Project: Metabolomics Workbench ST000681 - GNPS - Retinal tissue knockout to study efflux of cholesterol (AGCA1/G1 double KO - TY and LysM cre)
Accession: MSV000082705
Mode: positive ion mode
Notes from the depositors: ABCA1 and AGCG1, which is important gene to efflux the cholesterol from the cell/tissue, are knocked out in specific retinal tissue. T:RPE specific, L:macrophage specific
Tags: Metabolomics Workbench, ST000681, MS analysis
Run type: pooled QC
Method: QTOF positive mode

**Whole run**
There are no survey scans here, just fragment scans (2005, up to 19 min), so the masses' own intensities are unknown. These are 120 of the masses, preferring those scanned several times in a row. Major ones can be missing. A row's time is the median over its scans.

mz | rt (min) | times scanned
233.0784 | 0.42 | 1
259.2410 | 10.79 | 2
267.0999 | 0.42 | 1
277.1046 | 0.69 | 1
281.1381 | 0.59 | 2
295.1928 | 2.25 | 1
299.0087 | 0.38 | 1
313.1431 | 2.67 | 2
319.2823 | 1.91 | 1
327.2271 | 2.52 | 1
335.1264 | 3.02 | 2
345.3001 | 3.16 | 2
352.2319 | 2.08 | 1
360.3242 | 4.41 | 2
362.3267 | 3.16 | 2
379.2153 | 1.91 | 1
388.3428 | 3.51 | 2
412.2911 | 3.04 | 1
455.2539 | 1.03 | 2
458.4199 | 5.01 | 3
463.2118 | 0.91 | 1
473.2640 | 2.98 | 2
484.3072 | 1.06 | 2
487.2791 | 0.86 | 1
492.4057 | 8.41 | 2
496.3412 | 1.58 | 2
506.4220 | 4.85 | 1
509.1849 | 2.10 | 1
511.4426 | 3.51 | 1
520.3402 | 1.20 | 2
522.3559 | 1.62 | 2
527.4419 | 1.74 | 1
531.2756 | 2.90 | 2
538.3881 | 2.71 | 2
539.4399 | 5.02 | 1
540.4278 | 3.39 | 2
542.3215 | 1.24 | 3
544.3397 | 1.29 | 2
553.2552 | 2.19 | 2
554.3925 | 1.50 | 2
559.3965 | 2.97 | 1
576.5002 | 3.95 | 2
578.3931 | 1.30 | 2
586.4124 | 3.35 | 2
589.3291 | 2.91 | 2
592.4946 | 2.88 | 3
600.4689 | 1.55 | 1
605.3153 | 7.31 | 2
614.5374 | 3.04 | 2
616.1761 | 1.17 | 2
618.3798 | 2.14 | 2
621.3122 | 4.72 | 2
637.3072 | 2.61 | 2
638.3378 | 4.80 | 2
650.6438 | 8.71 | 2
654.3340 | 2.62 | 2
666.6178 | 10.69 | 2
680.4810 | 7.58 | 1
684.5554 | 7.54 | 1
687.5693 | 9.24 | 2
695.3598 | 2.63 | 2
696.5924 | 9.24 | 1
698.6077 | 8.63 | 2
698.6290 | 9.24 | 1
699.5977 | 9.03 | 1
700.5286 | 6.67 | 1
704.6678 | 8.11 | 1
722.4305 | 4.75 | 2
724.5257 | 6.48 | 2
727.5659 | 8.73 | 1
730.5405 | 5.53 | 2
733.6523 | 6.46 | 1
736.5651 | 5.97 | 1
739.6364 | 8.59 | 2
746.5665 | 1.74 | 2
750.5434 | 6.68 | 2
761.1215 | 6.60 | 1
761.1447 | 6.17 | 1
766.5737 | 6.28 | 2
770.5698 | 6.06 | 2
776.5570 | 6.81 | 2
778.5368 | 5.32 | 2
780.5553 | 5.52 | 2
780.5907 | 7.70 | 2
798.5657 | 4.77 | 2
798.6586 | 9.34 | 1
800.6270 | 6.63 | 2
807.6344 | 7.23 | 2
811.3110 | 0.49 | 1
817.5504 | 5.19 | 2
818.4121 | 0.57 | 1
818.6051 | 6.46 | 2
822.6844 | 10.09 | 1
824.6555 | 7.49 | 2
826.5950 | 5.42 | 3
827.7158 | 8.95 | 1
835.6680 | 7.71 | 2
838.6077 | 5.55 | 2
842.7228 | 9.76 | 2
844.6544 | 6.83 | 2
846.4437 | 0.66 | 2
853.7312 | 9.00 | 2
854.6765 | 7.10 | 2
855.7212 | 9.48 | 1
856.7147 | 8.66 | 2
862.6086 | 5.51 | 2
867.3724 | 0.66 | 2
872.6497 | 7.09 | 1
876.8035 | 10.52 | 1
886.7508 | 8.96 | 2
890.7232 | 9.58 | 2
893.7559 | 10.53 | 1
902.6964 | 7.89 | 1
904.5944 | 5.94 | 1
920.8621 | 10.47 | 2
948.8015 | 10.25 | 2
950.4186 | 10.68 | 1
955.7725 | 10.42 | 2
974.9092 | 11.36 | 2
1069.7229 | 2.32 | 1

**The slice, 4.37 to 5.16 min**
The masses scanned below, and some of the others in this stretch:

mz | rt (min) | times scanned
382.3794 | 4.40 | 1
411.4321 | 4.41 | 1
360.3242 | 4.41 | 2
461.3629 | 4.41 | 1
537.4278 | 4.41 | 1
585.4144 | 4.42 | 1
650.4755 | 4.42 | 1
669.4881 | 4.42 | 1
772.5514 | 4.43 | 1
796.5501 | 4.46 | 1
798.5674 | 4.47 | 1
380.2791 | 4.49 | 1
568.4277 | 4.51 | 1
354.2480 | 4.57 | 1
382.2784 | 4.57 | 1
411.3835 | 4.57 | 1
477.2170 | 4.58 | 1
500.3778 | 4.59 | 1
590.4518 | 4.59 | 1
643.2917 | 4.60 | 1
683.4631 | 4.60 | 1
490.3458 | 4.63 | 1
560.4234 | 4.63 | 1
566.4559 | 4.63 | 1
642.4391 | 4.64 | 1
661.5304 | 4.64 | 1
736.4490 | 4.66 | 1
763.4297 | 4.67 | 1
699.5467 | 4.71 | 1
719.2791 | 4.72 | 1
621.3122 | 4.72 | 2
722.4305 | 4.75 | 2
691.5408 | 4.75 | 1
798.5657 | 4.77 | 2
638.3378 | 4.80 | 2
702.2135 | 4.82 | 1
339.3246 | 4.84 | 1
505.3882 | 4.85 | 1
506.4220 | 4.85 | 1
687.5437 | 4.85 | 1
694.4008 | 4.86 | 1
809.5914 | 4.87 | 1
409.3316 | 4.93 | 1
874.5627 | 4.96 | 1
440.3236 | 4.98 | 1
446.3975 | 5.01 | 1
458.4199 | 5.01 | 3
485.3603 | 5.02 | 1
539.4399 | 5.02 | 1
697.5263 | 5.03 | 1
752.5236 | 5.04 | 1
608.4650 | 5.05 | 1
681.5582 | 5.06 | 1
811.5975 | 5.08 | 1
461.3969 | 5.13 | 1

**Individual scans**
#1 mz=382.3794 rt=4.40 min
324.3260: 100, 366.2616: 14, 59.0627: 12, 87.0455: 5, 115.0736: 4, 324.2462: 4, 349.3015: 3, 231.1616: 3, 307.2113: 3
Tentative formulas, best first: C23H48N3O+ 0.25.

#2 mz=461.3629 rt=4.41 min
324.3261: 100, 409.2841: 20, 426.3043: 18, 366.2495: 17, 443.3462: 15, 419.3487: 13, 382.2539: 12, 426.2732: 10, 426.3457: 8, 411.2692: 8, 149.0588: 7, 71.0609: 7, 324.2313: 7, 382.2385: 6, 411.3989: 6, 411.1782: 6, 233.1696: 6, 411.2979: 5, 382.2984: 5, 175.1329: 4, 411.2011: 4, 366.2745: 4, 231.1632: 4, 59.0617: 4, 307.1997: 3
Best ion formula, uncertain: C29H49O4+.

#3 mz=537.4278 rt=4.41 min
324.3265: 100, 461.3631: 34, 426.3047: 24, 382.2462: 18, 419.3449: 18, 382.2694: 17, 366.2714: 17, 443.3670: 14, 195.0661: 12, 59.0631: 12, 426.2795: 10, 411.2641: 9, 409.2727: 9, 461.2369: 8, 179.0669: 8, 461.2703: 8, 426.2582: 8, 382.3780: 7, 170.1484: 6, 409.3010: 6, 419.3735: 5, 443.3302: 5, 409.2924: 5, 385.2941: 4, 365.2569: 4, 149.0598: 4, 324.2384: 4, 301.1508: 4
Tentative formulas, best first: C31H57N2O5+ 0.14.

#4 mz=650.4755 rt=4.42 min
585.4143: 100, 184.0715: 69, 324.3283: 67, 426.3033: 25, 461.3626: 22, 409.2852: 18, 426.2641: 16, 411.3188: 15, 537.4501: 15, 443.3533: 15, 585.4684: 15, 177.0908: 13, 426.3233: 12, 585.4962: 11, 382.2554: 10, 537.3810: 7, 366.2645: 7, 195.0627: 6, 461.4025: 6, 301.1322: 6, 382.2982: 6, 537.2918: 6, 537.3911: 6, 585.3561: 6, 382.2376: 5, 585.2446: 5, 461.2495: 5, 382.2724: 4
Fragments are those of a phosphatidylcholine. Mass fits PC 26:0, C34H68NO8P, as [M+H]+.
Fragment ions: m/z 585.4143 C32H60NO6P+• | m/z 537.4501 C33H61O5+ | m/z 537.3911 C28H58O7P+ | m/z 426.3233 C24H44NO5+ | m/z 382.2724 C18H41NO5P+ | m/z 177.0908 C11H13O2+

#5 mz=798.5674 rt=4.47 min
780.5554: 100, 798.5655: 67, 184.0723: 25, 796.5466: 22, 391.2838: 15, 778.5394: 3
Likely formula C44H80NO9P ([M+H]+, ion C44H81NO9P+). Class: Glycerophospholipids.
Fragment ions: m/z 798.5655 C44H81NO9P+ precursor | m/z 780.5554 C44H79NO8P+ (H2O lost) | m/z 391.2838 C24H39O4+ | m/z 184.0723 C5H15NO4P+

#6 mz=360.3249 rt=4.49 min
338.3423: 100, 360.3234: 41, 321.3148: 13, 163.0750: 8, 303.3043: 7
Best ion formula, uncertain: C22H43NNaO+. Some main peaks are unassigned, so the spectrum may be mixed.

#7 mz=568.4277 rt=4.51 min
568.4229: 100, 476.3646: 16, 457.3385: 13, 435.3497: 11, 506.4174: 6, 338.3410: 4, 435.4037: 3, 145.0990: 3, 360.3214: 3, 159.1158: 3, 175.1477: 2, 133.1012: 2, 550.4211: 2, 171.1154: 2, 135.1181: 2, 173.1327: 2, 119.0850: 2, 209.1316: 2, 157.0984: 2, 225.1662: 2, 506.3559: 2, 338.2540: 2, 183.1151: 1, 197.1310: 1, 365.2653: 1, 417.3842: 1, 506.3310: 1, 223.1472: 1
Low-mass fragments fit 173.1327 C13H17+, 133.1012 C10H13+, 119.0850 C9H11+.

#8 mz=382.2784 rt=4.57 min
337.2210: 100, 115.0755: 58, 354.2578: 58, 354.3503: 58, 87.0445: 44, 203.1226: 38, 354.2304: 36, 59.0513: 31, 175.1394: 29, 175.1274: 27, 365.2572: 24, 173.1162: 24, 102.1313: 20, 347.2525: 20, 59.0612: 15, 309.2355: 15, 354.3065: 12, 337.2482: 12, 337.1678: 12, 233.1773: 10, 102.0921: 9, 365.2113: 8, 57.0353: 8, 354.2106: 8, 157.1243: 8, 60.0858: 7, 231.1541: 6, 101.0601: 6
Mass differences fit C2H7N to 337.2210. Low-mass fragments fit 115.0755 C6H11O2+, 102.0921 C5H12NO+, 101.0601 C5H9O2+, 87.0445 C4H7O2+, 59.0612 C2H7N2+.

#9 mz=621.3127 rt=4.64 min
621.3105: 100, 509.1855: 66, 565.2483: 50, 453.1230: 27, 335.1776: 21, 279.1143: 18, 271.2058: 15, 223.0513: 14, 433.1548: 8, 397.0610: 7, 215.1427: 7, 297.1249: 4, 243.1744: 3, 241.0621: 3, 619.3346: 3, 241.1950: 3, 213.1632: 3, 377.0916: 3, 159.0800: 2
Likely formula C33H50O7P2 ([M+H]+, ion C33H51O7P2+). Class: Benzene and substituted derivatives.
Fragment ions: m/z 621.3105 C33H51O7P2+ precursor | m/z 565.2483 C29H43O7P2+ (C4H8 lost) | m/z 509.1855 C25H35O7P2+ | m/z 453.1230 C21H27O7P2+ | m/z 433.1548 C19H31O7P2+ | m/z 397.0610 C17H19O7P2+ | m/z 297.1249 C15H22O4P+ | m/z 279.1143 C15H20O3P+ | m/z 271.2058 C19H27O+ | m/z 243.1744 C17H23O+ | m/z 241.1950 C18H25+ | m/z 241.0621 C11H14O4P+ | m/z 223.0513 C11H12O3P+ | m/z 215.1427 C15H19O+ | m/z 213.1632 C16H21+

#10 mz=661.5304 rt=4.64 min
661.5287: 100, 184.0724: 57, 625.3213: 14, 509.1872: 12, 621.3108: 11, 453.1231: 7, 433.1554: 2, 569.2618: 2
sphingomyelin; SM 31:1;O2; C36H73N2O6P; [M+H]+. Only the total of carbons and double bonds is known.
Fragment ions: m/z 661.5287 C36H74N2O6P+ precursor | m/z 184.0724 C5H15NO4P+

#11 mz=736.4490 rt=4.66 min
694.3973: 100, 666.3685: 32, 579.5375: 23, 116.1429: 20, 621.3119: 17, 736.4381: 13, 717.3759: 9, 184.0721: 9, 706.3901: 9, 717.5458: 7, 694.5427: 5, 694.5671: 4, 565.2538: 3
Mass differences fit C3H6 to 694.3973. Low-mass fragments fit 116.1429 C7H18N+. Tentative formulas, best first: C36H66NO14+ 0.29.

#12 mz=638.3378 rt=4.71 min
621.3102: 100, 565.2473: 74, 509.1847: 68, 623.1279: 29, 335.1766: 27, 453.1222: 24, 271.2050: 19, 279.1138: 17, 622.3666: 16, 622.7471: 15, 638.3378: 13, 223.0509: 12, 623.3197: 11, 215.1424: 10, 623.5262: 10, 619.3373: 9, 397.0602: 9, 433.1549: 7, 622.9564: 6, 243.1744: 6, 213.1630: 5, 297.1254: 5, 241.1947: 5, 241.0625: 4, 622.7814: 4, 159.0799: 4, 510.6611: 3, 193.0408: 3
Best ion formula, uncertain: C33H54NO7P2+.
Fragment ions: m/z 638.3378 C33H54NO7P2+ precursor | m/z 621.3102 C33H51O7P2+ (NH3 lost) | m/z 565.2473 C29H43O7P2+ (C4H11N lost) | m/z 509.1847 C25H35O7P2+ | m/z 453.1222 C21H27O7P2+ | m/z 433.1549 C19H31O7P2+ | m/z 397.0602 C17H19O7P2+ | m/z 335.1766 C19H28O3P+ | m/z 279.1138 C15H20O3P+ | m/z 271.2050 C19H27O+ | m/z 243.1744 C17H23O+ | m/z 241.1947 C18H25+ | m/z 223.0509 C11H12O3P+ | m/z 215.1424 C15H19O+ | m/z 213.1630 C16H21+
Ranked candidates for C33H50O7P2 [M+NH4]+: CC(C)(C)c1ccc(OP2OCC3(CO2)COP(=O)(Oc2ccc(C(C)(C)C)cc2C(C)(C)C)OC3)c(C(C)(C)C)c1: 39% | none of these: 61%

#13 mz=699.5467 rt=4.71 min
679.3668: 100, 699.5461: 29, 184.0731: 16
Best ion formula, uncertain: C39H76N2O6P+. Some main peaks are unassigned, so the spectrum may be mixed.

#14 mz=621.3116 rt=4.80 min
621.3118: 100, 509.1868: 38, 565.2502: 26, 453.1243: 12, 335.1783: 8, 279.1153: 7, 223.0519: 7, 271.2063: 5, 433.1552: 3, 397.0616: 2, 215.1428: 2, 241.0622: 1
Likely formula C33H50O7P2 ([M+H]+, ion C33H51O7P2+). Class: Benzene and substituted derivatives.
Fragment ions: m/z 621.3118 C33H51O7P2+ precursor | m/z 565.2502 C29H43O7P2+ (C4H8 lost) | m/z 509.1868 C25H35O7P2+ | m/z 453.1243 C21H27O7P2+ | m/z 433.1552 C19H31O7P2+ | m/z 397.0616 C17H19O7P2+ | m/z 271.2063 C19H27O+ | m/z 223.0519 C11H12O3P+ | m/z 215.1428 C15H19O+

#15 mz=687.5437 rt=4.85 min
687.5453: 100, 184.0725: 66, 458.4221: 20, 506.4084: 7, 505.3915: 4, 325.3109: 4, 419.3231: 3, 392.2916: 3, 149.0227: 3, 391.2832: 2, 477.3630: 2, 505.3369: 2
Lipid: SM 33:2;O2 (C38H75N2O6P, [M+H]+).
Fragment ions: m/z 687.5453 C38H76N2O6P+ precursor | m/z 392.2916 C20H43NO4P+ | m/z 325.3109 C21H41O2+ | m/z 184.0725 C5H15NO4P+ | m/z 149.0227 C8H5O3+

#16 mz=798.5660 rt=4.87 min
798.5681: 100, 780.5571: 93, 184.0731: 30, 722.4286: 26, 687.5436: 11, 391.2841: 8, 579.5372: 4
Likely formula C44H80NO9P ([M+H]+, ion C44H81NO9P+). Class: Glycerophospholipids.
Fragment ions: m/z 798.5681 C44H81NO9P+ precursor | m/z 780.5571 C44H79NO8P+ (H2O lost) | m/z 391.2841 C24H39O4+ | m/z 184.0731 C5H15NO4P+

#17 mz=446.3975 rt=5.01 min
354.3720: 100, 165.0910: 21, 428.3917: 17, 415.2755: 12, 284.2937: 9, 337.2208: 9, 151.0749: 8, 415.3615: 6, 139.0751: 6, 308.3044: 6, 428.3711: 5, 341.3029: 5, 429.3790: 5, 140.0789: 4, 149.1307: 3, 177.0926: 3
Tentative formulas, best first: C29H52NO2+ 0.27.

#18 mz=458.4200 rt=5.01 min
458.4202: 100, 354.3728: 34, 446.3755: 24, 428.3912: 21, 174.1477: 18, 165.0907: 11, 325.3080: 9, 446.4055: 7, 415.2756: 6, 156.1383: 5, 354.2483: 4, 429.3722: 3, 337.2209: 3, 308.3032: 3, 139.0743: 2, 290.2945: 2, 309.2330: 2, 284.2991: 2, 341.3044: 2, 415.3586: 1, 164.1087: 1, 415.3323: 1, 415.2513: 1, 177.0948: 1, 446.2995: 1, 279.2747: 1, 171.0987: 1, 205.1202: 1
Best ion formula, uncertain: C27H56NO4+.
Fragment ions: m/z 458.4202 C27H56NO4+ precursor | m/z 354.3728 C23H48NO+ | m/z 341.3044 C21H41O3+ | m/z 325.3080 C21H41O2+ | m/z 174.1477 C9H20NO2+ | m/z 165.0907 C10H13O2+ | m/z 156.1383 C9H18NO+ | m/z 139.0743 C8H11O2+

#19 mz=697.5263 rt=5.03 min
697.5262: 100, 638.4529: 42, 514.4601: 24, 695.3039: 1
[M+Na]+ of SM 32:1;O2, C37H75N2O6P.
Fragment ions: m/z 697.5262 C37H75N2NaO6P+ precursor | m/z 638.4529 C34H66NNaO6P+ (C3H9N lost)

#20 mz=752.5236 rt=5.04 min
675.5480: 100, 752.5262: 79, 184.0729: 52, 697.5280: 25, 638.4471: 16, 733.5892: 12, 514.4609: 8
phosphatidylcholine; PC 34:5; C42H74NO8P; [M+H]+.
Fragment ions: m/z 752.5262 C42H75NO8P+ precursor | m/z 638.4471 C40H63O4P+• | m/z 514.4609 C34H60NO2+ | m/z 184.0729 C5H15NO4P+

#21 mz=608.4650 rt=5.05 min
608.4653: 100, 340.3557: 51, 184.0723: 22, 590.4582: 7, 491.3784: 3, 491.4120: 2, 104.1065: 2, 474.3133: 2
Lipid: LPC 24:0 (C32H66NO7P, [M+H]+).
Fragment ions: m/z 608.4653 C32H67NO7P+ precursor | m/z 491.4120 C31H55O4+ | m/z 340.3557 C22H46NO+ | m/z 184.0723 C5H15NO4P+

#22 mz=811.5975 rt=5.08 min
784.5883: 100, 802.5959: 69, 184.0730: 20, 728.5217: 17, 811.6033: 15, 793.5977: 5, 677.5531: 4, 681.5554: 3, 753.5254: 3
Likely formula C45H80NO8P ([M+NH4]+, ion C45H84N2O8P+).
Fragment ions: m/z 811.6033 C45H84N2O8P+ precursor | m/z 784.5883 C44H83NO8P+ (HCN lost) | m/z 728.5217 C40H75NO8P+ (C5H9N lost) | m/z 184.0730 C5H15NO4P+

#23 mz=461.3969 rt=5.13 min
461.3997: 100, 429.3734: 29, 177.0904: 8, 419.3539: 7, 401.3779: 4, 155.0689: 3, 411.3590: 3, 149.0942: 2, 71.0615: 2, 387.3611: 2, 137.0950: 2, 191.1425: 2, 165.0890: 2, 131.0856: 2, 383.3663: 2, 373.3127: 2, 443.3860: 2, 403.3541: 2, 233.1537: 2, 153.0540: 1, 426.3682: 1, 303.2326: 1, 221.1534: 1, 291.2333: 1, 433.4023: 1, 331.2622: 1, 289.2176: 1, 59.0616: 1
Likely formula C30H52O3 ([M+H]+, ion C30H53O3+).
Fragment ions: m/z 461.3997 C30H53O3+ precursor | m/z 443.3860 C30H51O2+ (H2O lost) | m/z 429.3734 C29H49O2+ (CH4O lost) | m/z 419.3539 C27H47O3+ (C3H6 lost) | m/z 403.3541 C27H47O2+ (C3H6O lost) | m/z 401.3779 C28H49O+ (C2H4O2 lost) | m/z 387.3611 C27H47O+ (C3H6O2 lost) | m/z 383.3663 C28H47+ (C2H6O3 lost) | m/z 303.2326 C20H31O2+ | m/z 233.1537 C15H21O2+ | m/z 221.1534 C14H21O2+ | m/z 191.1425 C13H19O+ | m/z 177.0904 C11H13O2+ | m/z 153.0540 C8H9O3+ | m/z 137.0950 C9H13O+ | m/z 131.0856 C10H11+
Ranked candidates for C30H52O3 [M+H]+: COC12OC(C)(CCCC(C)CCCC(C)CCCC(C)C)CCC1=C(C)C(=O)C(C)=C2C: 23% | COCc1c(C)c(C)c(O)c2c1OC(C)(CCCC(C)CCCC(C)CCCC(C)C)CC2: 11% | COCc1c(C)c2c(c(C)c1O)CCC(C)(CCCC(C)CCCC(C)CCCC(C)C)O2: 6% | COC1Cc2c(C)c(O)c(C)c(C)c2OC1(C)CCCC(C)CCCC(C)CCCC(C)C: 6% | COC(C)(CCCC(C)CCCC(C)CCCC(C)C)CCC1=C(C)C(=O)C(C)=C(C)C1=O: 6% | none of these: 48%

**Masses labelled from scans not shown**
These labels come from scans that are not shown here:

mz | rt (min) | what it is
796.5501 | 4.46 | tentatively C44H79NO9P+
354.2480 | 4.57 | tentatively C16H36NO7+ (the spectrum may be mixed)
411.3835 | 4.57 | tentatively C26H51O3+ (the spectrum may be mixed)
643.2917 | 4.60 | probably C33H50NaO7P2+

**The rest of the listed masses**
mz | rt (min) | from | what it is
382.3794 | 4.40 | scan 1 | unknown
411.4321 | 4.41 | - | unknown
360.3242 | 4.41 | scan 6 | tentatively C22H43NNaO+ (the spectrum may be mixed)
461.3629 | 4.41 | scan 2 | tentatively C29H49O4+
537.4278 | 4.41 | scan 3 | unknown
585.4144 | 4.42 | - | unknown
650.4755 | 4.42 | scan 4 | PC 26:0, C34H68NO8P [M+H]+
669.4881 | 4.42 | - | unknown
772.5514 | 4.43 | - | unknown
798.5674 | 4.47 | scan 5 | probably C44H80NO9P [M+H]+
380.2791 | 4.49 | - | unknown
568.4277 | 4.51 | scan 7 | unknown
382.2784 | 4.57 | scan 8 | unknown
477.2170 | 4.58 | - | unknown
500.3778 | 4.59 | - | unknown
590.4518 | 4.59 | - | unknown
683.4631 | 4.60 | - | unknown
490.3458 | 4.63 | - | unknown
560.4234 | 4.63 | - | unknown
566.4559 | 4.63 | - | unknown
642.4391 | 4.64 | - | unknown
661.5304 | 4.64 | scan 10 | SM 31:1;O2, C36H73N2O6P [M+H]+
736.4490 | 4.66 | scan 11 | unknown
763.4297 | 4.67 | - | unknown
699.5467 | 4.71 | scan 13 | tentatively C39H76N2O6P+ (the spectrum may be mixed)
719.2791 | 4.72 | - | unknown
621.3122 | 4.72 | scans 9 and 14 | probably C33H50O7P2 [M+H]+
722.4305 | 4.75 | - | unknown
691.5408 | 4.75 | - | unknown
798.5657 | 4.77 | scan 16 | probably C44H80NO9P [M+H]+
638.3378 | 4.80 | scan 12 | tentatively C33H54NO7P2+
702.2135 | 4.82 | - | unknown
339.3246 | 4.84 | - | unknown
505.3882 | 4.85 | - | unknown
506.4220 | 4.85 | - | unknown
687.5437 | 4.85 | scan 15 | SM 33:2;O2, C38H75N2O6P [M+H]+
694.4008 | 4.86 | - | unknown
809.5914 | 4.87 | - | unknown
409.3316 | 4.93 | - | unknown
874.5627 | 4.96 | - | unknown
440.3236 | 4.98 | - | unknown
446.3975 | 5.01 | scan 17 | unknown
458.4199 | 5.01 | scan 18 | tentatively C27H56NO4+
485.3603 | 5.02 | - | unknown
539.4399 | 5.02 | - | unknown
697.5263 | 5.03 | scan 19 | SM 32:1;O2, C37H75N2O6P [M+Na]+
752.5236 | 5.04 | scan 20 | PC 34:5, C42H74NO8P [M+H]+
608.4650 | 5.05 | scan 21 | LPC 24:0, C32H66NO7P [M+H]+
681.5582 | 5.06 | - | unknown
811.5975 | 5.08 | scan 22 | probably C45H80NO8P [M+NH4]+
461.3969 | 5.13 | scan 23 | probably C30H52O3 [M+H]+